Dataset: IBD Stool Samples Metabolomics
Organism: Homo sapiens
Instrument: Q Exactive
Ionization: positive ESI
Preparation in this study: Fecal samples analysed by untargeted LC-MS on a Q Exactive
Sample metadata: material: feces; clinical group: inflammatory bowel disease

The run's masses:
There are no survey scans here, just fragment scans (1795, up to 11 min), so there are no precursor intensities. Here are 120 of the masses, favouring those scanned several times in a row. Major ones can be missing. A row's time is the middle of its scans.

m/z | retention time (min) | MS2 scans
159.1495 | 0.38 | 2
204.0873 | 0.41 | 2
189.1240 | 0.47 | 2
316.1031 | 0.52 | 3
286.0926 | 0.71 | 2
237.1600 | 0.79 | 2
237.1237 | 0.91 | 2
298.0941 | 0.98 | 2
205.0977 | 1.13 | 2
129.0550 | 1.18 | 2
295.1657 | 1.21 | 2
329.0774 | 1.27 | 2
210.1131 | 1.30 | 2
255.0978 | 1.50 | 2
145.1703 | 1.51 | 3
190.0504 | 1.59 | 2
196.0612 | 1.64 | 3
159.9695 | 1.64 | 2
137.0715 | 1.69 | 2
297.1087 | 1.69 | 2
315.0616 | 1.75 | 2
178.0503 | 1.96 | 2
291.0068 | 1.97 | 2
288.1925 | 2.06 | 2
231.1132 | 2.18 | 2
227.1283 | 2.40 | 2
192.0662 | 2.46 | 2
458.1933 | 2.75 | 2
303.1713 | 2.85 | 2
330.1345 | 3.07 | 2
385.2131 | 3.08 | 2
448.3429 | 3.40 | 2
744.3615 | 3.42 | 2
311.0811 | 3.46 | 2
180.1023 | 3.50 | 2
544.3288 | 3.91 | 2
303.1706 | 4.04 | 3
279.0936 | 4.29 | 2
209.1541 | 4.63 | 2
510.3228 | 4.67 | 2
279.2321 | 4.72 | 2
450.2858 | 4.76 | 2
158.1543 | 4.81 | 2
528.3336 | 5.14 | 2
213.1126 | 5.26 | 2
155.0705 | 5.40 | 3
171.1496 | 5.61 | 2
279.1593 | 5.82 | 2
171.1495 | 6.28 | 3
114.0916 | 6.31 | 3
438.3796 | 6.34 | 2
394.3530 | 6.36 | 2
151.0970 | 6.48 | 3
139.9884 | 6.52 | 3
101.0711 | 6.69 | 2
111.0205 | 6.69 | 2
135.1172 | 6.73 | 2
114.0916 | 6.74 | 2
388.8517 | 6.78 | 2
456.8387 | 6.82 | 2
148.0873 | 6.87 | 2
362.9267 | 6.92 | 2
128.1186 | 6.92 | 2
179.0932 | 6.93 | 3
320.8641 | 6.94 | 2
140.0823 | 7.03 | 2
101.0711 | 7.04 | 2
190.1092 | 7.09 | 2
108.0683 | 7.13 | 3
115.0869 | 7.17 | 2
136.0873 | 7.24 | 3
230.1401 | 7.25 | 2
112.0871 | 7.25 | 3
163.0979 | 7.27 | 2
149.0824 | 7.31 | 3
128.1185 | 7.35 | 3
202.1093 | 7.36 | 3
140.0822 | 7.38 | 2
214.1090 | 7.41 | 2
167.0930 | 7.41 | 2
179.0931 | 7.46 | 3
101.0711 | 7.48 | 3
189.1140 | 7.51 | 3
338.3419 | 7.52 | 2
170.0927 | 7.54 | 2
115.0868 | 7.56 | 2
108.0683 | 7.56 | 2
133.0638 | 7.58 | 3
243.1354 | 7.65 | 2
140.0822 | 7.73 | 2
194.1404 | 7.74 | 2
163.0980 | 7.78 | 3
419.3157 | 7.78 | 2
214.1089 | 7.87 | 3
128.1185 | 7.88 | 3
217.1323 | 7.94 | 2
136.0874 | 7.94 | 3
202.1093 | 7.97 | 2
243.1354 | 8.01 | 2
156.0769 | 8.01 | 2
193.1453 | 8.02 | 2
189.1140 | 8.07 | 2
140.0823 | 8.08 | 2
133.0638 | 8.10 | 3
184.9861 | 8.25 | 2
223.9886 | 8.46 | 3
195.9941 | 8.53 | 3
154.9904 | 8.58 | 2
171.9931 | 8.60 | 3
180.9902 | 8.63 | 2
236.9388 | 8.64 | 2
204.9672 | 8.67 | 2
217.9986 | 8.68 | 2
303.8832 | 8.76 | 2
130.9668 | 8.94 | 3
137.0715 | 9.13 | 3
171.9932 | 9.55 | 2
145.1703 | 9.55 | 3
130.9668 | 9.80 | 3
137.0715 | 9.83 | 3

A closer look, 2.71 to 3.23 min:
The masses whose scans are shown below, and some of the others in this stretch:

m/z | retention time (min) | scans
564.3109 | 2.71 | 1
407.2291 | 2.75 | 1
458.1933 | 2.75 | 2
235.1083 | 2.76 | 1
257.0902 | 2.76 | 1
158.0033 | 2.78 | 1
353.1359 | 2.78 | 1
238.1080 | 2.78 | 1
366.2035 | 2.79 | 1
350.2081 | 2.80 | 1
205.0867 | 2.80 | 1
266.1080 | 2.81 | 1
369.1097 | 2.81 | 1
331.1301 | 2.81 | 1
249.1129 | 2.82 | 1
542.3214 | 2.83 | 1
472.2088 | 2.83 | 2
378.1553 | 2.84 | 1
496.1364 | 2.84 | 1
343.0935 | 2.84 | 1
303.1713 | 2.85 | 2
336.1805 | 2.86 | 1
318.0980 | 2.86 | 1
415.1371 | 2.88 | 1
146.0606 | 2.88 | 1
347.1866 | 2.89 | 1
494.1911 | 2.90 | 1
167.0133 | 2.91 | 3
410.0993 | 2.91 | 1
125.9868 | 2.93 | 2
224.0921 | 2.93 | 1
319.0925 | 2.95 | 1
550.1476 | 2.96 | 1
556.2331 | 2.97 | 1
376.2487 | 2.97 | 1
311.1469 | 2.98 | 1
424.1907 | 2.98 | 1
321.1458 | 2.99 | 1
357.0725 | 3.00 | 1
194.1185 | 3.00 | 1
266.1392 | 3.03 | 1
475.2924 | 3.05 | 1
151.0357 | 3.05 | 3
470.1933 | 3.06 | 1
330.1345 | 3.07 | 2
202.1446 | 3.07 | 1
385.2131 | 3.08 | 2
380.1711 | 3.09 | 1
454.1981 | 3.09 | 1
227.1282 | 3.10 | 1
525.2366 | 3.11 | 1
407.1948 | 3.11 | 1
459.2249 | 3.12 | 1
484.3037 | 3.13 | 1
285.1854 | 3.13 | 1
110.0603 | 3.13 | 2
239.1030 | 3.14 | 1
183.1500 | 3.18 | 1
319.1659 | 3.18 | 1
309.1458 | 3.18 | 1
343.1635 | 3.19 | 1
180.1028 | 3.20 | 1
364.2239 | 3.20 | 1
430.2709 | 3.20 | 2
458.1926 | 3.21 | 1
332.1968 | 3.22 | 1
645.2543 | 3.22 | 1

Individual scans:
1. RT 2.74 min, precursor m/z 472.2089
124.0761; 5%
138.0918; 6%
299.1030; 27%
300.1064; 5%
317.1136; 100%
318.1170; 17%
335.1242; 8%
Best ion formula, uncertain: C24H30N3O7+.
Assigned peaks:
124.0761: C7H10NO+
138.0918: C8H12NO+
299.1030: C16H15N2O4+
317.1136: C16H17N2O5+
335.1242: C16H19N2O6+

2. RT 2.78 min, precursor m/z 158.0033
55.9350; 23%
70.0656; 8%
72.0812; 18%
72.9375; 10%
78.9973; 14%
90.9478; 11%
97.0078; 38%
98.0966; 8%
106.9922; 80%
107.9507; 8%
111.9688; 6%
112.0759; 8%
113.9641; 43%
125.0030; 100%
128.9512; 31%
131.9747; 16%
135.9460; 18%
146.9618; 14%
Formula: undetermined. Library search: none.

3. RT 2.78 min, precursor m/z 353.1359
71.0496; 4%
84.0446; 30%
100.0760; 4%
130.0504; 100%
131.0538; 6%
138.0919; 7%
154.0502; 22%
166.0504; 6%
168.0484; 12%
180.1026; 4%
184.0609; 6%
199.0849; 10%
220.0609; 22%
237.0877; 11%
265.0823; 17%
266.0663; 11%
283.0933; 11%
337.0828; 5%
Best ion formula, uncertain: C19H22NaO5+. This ion alone may not settle the call. Some main peaks are unassigned, so the spectrum may be mixed.

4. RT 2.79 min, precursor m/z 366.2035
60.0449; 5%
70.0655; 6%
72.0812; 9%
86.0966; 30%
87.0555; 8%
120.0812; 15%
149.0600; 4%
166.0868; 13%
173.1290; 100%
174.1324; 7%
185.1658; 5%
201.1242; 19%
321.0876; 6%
Tentatively Ser-Leu-Phe, CC(C)CC(NC(=O)C(N)CO)C(=O)NC(Cc1ccccc1)C(=O)O or a related isomer (C18H27N3O5, [M+H]+). Likely class: Polypeptides.
Chance of each structure for C18H27N3O5 [M+H]+:
Ser-Leu-Phe, CC(C)CC(NC(=O)C(N)CO)C(=O)NC(Cc1ccccc1)C(=O)O: 0.26
Ser-Ile-Phe, CCC(C)C(NC(=O)C(N)CO)C(=O)NC(Cc1ccccc1)C(=O)O: 0.07
not listed: 0.67
Assigned peaks:
60.0449: C2H6NO+
70.0655: C4H8N+
72.0812: C4H10N+
86.0966: C5H12N+
87.0555: C3H7N2O+
120.0812: C8H10N+
149.0600: C9H9O2+
166.0868: C9H12NO2+
173.1290: C8H17N2O2+
185.1658: C10H21N2O+
201.1242: C9H17N2O3+

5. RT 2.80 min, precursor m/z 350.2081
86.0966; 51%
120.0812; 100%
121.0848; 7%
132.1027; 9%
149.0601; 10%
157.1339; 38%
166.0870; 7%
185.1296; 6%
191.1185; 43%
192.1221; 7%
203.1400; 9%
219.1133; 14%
Ion C18H28N3O4+, likely [M+H]+ of C18H27N3O4; structure open.
Chance of each structure for C18H27N3O4 [M+H]+:
Ala-Phe-Leu, CC(C)CC(NC(=O)C(Cc1ccccc1)NC(=O)C(C)N)C(=O)O: 0.16
Ala-Phe-Ile, CCC(C)C(NC(=O)C(Cc1ccccc1)NC(=O)C(C)N)C(=O)O: 0.12
not listed: 0.72
Assigned peaks:
86.0966: C5H12N+
120.0812: C8H10N+
132.1027: C6H14NO2+
149.0601: C9H9O2+
157.1339: C8H17N2O+
166.0870: C9H12NO2+
185.1296: C9H17N2O2+
191.1185: C11H15N2O+
203.1400: C9H19N2O3+
219.1133: C12H15N2O2+

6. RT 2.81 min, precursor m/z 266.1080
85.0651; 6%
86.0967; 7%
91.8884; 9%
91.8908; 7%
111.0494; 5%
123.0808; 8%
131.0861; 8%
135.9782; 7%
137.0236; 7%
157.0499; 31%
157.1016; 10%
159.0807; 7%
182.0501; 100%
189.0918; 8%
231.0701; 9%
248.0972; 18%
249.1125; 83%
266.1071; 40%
Tentatively CSc1nc(NCC=C(C)CO)c2[nH]cnc2n1 (C11H15N5OS, [M+H]+). Likely class: Imidazopyrimidines. A better scan would help confirm this.
Chance of each structure for C11H15N5OS [M+H]+:
CSc1nc(NCC=C(C)CO)c2[nH]cnc2n1: 0.67
not listed: 0.33
Assigned peaks:
85.0651: C5H9O+
86.0967: C5H12N+
123.0808: C8H11O+
182.0501: C6H8N5S+ loss of C5H8O
231.0701: C11H11N4S+ loss of H2O + NH3
248.0972: C11H14N5S+ loss of H2O
266.1071: precursor

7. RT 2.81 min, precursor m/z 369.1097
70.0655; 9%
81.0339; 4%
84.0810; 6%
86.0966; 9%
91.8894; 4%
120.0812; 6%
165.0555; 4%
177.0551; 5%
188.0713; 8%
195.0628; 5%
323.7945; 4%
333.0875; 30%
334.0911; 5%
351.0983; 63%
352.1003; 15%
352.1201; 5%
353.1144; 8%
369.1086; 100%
Ion C19H17N2O6+, likely [M+H]+ of C19H16N2O6; structure open.
Assigned peaks:
70.0655: C4H8N+
81.0339: C5H5O+
84.0810: C5H10N+
120.0812: C8H10N+
165.0555: C9H9O3+
177.0551: C10H9O3+
188.0713: C11H10NO2+
333.0875: C19H13N2O4+ loss of 2 H2O
351.0983: C19H15N2O5+ loss of H2O
369.1086: precursor

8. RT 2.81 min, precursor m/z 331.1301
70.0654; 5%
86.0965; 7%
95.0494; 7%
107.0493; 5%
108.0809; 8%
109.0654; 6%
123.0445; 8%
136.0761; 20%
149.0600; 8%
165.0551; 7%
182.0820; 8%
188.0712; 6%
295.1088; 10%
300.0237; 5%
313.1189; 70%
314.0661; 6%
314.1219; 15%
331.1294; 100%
Ion C17H19N2O5+, likely [M+H]+ of C17H18N2O5; structure open. A better scan would help confirm this.
Assigned peaks:
70.0654: C4H8N+
86.0965: C5H12N+
95.0494: C6H7O+
107.0493: C7H7O+
108.0809: C7H10N+
109.0654: C7H9O+
123.0445: C7H7O2+
136.0761: C8H10NO+
149.0600: C9H9O2+
165.0551: C9H9O3+
182.0820: C9H12NO3+
188.0712: C11H10NO2+
295.1088: C17H15N2O3+ loss of 2 H2O
313.1189: C17H17N2O4+ loss of H2O
331.1294: precursor

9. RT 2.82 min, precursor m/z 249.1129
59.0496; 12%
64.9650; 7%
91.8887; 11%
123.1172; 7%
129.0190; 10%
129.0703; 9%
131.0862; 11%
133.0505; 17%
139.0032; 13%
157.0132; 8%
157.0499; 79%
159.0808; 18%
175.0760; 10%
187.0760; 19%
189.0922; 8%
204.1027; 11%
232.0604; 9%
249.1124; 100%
Best ion formula, uncertain: C14H17O4+.
Assigned peaks:
59.0496: C3H7O+
129.0190: C5H5O4+
129.0703: C10H9+
131.0862: C10H11+
133.0505: C5H9O4+
157.0499: C7H9O4+ loss of C7H8
159.0808: C11H11O+ loss of C3H6O3
175.0760: C11H11O2+ loss of C3H6O2
187.0760: C12H11O2+ loss of C2H6O2
189.0922: C12H13O2+ loss of C2H4O2
249.1124: precursor

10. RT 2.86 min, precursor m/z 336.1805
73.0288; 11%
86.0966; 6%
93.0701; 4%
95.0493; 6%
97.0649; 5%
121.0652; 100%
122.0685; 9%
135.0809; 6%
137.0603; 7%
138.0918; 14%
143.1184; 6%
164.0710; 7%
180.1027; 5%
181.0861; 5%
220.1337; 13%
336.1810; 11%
The ion is C18H26NO5+.
Assigned peaks:
73.0288: C3H5O2+
86.0966: C5H12N+
93.0701: C7H9+
95.0493: C6H7O+
97.0649: C6H9O+
121.0652: C8H9O+
135.0809: C9H11O+
137.0603: C8H9O2+
138.0918: C8H12NO+
164.0710: C9H10NO2+
180.1027: C10H14NO2+
181.0861: C10H13O3+
220.1337: C13H18NO2+
336.1810: precursor

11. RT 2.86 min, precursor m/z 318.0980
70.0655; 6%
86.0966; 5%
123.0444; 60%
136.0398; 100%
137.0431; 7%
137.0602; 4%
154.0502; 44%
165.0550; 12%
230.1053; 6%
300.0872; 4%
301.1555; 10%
Ion C16H16NO6+, likely [M+H]+ of C16H15NO6; structure open. Likely class: Benzene and substituted derivatives.
Assigned peaks:
70.0655: C4H8N+
123.0444: C7H7O2+
136.0398: C7H6NO2+
137.0602: C8H9O2+
154.0502: C7H8NO3+
165.0550: C9H9O3+
300.0872: C16H14NO5+ loss of H2O

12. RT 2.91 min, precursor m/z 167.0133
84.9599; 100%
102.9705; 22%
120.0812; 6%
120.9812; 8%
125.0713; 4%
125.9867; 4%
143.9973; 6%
Likely inorganic or metal-containing ion.

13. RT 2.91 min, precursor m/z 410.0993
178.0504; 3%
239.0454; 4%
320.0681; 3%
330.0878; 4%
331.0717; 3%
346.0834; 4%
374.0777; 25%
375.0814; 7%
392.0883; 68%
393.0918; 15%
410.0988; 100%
Ion C20H16N3O7+, likely [M+H]+ of C20H15N3O7; structure open.
Assigned peaks:
178.0504: C9H8NO3+
239.0454: C13H7N2O3+
320.0681: C17H10N3O4+ loss of C3H6O3
330.0878: C19H12N3O3+ loss of CH4O4
331.0717: C19H11N2O4+ loss of CH5NO3
346.0834: C19H12N3O4+ loss of CH2O2 + H2O
374.0777: C20H12N3O5+ loss of 2 H2O
392.0883: C20H14N3O6+ loss of H2O
410.0988: precursor

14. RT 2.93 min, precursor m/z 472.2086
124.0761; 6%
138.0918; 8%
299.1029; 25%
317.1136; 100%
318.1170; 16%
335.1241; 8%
Best ion formula, uncertain: C24H30N3O7+.
Assigned peaks:
124.0761: C7H10NO+
138.0918: C8H12NO+
299.1029: C16H15N2O4+
317.1136: C16H17N2O5+
335.1241: C16H19N2O6+

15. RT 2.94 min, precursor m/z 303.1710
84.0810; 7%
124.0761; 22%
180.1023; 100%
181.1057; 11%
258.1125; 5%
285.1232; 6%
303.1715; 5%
Best ion formula, uncertain: C17H23N2O3+.
Assigned peaks:
84.0810: C5H10N+
124.0761: C7H10NO+
180.1023: C10H14NO2+
258.1125: C15H16NO3+ loss of C2H7N
303.1715: precursor

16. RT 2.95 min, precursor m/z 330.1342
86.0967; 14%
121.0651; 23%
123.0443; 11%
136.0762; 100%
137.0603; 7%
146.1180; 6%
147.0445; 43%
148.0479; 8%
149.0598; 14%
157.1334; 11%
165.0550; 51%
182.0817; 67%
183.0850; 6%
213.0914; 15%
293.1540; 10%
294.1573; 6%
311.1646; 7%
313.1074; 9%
The ion is C18H20NO5+. Likely class: Carboxylic acids and derivatives.
Assigned peaks:
86.0967: C5H12N+
121.0651: C8H9O+
123.0443: C7H7O2+
136.0762: C8H10NO+
137.0603: C8H9O2+
147.0445: C9H7O2+
149.0598: C9H9O2+
165.0550: C9H9O3+
182.0817: C9H12NO3+
213.0914: C14H13O2+
313.1074: C18H17O5+ loss of NH3

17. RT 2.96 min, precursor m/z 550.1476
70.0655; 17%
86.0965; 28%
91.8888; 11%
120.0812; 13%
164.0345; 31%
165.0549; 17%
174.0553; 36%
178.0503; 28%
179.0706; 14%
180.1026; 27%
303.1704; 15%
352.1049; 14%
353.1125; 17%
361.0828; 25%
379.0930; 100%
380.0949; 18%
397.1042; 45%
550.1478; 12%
Small ions: 120.0812 C8H10N+, 86.0965 C5H12N+, 70.0655 C4H8N+. Commonly read as 86.0965 (leucine or isoleucine immonium), 70.0655 (proline immonium), though other structures fit. Formula: undetermined. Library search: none.

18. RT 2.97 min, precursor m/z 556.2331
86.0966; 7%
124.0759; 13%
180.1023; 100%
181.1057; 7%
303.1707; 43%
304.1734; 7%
Small ions: 124.0759 C7H10NO+, 86.0966 C5H12N+. Formula candidates: C25H38N3O9S+ 0.28. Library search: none.

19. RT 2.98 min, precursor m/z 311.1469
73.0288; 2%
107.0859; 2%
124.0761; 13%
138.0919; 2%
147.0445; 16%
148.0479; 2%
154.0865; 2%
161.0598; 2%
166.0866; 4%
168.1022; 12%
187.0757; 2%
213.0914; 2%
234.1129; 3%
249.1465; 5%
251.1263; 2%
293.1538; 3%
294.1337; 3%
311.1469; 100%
The ion is C14H24NaO6+. This ion alone may not settle the call.

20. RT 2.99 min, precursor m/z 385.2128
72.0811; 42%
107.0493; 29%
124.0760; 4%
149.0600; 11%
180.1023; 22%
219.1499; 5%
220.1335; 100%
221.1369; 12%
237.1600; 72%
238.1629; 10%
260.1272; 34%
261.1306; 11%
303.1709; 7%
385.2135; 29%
The ion is C22H29N2O4+.
Assigned peaks:
72.0811: C4H10N+
107.0493: C7H7O+
124.0760: C7H10NO+
149.0600: C9H9O2+
180.1023: C10H14NO2+
219.1499: C13H19N2O+
220.1335: C13H18NO2+
237.1600: C13H21N2O2+
303.1709: C17H23N2O3+ loss of C5H6O
385.2135: precursor

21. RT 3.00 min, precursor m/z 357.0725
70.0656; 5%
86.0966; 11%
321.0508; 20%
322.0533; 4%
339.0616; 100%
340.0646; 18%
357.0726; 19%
Best formula C17H12N2O7 as [M+H]+; not identified further.
Assigned peaks:
321.0508: C17H9N2O5+ loss of 2 H2O
339.0616: C17H11N2O6+ loss of H2O
357.0726: precursor

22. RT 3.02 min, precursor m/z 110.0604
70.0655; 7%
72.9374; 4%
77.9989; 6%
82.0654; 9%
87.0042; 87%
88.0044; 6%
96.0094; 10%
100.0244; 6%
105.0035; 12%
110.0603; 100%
Best ion formula, uncertain: C6H8NO+. Possibly formed in the source.

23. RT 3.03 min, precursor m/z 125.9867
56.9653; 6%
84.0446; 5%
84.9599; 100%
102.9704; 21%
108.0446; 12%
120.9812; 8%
Probably not a sample metabolite as such: calcium adduct ion, CaC3H4NO2+.

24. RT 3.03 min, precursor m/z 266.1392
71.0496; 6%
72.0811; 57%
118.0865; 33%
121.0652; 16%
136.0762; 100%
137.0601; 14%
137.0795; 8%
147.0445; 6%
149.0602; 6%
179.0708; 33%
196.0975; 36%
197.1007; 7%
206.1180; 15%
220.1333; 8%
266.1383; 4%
The ion is C14H20NO4+. Likely class: Carboxylic acids and derivatives.
Assigned peaks:
71.0496: C4H7O+
72.0811: C4H10N+
118.0865: C5H12NO2+
121.0652: C8H9O+
136.0762: C8H10NO+
137.0601: C8H9O2+
147.0445: C9H7O2+
149.0602: C9H9O2+
179.0708: C10H11O3+ loss of C4H9NO
196.0975: C10H14NO3+ loss of C4H6O
206.1180: C12H16NO2+ loss of C2H4O2
220.1333: C13H18NO2+ loss of CH2O2
266.1383: precursor

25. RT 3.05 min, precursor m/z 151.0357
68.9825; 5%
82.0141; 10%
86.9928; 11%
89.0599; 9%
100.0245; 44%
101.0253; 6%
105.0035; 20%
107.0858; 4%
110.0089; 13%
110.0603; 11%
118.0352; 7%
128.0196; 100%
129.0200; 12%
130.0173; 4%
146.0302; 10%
Probably not a sample metabolite as such: magnesium adduct ion, MgC5H7N2O2+.

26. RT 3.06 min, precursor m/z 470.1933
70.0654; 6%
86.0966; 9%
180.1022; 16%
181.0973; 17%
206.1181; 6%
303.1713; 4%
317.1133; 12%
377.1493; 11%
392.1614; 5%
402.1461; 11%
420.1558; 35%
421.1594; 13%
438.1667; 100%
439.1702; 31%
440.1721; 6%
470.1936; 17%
Ion C24H28N3O7+, likely [M+H]+ of C24H27N3O7; structure open.
Assigned peaks:
70.0654: C4H8N+
86.0966: C5H12N+
180.1022: C10H14NO2+
181.0973: C9H13N2O2+
206.1181: C12H16NO2+
303.1713: C17H23N2O3+
317.1133: C16H17N2O5+
377.1493: C22H21N2O4+ loss of C2H7NO3
392.1614: C22H22N3O4+ loss of C2H6O3
402.1461: C23H20N3O4+
420.1558: C23H22N3O5+
438.1667: C23H24N3O6+ loss of CH4O
470.1936: precursor

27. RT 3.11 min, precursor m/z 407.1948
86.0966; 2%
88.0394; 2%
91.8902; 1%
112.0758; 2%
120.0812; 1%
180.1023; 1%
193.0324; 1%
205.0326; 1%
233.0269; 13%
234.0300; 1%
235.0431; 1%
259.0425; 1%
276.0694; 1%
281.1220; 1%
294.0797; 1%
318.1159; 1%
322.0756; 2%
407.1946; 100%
The ion is C22H28N2NaO4+. This ion alone may not settle the call.

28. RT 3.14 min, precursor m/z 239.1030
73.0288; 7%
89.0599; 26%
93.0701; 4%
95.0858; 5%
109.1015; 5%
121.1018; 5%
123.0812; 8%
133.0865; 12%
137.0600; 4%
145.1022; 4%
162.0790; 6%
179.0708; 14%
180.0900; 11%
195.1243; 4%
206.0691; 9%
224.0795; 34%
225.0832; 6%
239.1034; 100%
Best ion formula, uncertain: C11H15N2O4+.
Assigned peaks:
73.0288: C3H5O2+
89.0599: C4H9O2+
93.0701: C7H9+
95.0858: C7H11+
109.1015: C8H13+
121.1018: C9H13+
123.0812: C8H11O+
137.0600: C8H9O2+
162.0790: C9H10N2O+•
179.0708: C10H11O3+ loss of CH4N2O
180.0900: C9H12N2O2+•
206.0691: C10H10N2O3+•
224.0795: C10H12N2O4+•
239.1034: precursor

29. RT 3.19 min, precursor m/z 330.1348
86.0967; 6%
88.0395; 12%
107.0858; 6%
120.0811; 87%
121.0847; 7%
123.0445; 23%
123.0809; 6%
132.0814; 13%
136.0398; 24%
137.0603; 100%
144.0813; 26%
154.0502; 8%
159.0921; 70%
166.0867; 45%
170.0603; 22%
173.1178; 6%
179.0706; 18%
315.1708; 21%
Ion C18H20NO5+, likely [M+H]+ of C18H19NO5; structure open.
Chance of each structure for C18H19NO5 [M+H]+:
O=C(CCc1ccc(O)c(O)c1)NC(Cc1ccccc1)C(=O)O (in silico): 0.07
COc1cc(CC(=O)NC(Cc2ccccc2)C(=O)O)ccc1O: 0.05
COc1ccc(OCC(=O)NC(Cc2ccccc2)C(=O)O)cc1: 0.04
not listed: 0.84
Assigned peaks:
86.0967: C5H12N+
88.0395: C3H6NO2+
107.0858: C8H11+
120.0811: C8H10N+
123.0445: C7H7O2+
123.0809: C8H11O+
132.0814: C9H10N+
136.0398: C7H6NO2+
137.0603: C8H9O2+
144.0813: C10H10N+
154.0502: C7H8NO3+
166.0867: C9H12NO2+
170.0603: C11H8NO+
179.0706: C10H11O3+

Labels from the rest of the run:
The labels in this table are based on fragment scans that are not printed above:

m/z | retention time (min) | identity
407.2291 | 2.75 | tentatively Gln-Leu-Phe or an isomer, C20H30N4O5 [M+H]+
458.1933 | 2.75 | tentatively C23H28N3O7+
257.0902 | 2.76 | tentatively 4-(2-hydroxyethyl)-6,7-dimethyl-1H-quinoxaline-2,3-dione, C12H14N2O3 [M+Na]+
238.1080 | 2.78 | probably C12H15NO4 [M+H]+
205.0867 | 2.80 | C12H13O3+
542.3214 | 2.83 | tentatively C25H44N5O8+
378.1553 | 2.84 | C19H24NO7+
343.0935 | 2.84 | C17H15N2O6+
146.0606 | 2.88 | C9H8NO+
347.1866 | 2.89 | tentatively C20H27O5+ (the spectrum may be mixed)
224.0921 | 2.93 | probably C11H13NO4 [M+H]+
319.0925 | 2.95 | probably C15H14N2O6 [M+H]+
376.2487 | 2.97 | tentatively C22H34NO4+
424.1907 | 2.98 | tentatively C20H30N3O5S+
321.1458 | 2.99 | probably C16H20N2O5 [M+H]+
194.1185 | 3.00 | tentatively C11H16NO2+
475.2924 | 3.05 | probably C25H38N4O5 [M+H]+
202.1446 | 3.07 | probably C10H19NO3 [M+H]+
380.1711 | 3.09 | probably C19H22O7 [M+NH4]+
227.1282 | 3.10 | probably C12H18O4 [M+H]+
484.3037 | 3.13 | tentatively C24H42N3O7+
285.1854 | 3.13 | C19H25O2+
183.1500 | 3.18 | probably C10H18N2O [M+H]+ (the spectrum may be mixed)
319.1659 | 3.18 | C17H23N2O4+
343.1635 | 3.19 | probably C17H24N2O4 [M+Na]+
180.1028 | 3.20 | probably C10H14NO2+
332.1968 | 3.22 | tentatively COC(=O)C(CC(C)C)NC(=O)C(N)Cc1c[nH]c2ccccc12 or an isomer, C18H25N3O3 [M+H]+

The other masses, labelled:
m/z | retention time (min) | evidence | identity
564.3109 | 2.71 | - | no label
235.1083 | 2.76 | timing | probably [M+H]+ of the molecule that gives 257.0902 (C12H14N2O3)
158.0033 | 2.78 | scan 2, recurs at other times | no label (perhaps background, or a peak's tail)
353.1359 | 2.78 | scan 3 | tentatively C19H22NaO5+ (the spectrum may be mixed)
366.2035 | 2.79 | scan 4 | tentatively Ser-Leu-Phe or an isomer, C18H27N3O5 [M+H]+
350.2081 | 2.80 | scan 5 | probably C18H27N3O4 [M+H]+
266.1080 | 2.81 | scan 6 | tentatively CSc1nc(NCC=C(C)CO)c2[nH]cnc2n1, C11H15N5OS [M+H]+
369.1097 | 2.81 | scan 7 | probably C19H16N2O6 [M+H]+
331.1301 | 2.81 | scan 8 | probably C17H18N2O5 [M+H]+
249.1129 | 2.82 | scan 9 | tentatively C14H17O4+
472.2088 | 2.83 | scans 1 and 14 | tentatively C24H30N3O7+
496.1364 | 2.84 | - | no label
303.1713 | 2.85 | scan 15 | tentatively C17H23N2O3+
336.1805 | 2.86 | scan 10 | C18H26NO5+
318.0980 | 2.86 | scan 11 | probably C16H15NO6 [M+H]+
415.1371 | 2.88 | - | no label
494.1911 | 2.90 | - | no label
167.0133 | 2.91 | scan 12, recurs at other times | probably an inorganic or metal-containing ion (perhaps background, or a peak's tail)
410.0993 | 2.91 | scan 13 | probably C20H15N3O7 [M+H]+
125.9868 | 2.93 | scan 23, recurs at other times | probably a calcium adduct ion (perhaps background, or a peak's tail)
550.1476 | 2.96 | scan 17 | no label
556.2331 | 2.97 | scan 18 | no label
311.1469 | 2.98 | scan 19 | probably C14H24NaO6+
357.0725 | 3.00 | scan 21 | probably C17H12N2O7 [M+H]+
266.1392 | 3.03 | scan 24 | C14H20NO4+
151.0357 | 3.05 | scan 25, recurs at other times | probably a magnesium adduct ion (perhaps background, or a peak's tail)
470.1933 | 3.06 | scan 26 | probably C24H27N3O7 [M+H]+
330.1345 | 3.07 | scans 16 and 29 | probably C18H19NO5 [M+H]+
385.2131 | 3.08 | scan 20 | C22H29N2O4+
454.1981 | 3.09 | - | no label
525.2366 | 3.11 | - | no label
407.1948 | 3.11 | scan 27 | probably C22H28N2NaO4+
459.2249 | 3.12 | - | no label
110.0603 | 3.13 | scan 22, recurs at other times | tentatively C6H8NO+ (perhaps background, or a peak's tail)
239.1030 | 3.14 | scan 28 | tentatively C11H15N2O4+
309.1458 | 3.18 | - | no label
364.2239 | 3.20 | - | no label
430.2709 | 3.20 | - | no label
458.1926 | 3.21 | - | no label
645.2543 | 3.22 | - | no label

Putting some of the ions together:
- At 2.76 min, 2 masses probably come from one molecule, tentatively 4-(2-hydroxyethyl)-6,7-dimethyl-1H-quinoxaline-2,3-dione (C12H14N2O3): 257.0902 [M+Na]+ and 235.1083 [M+H]+.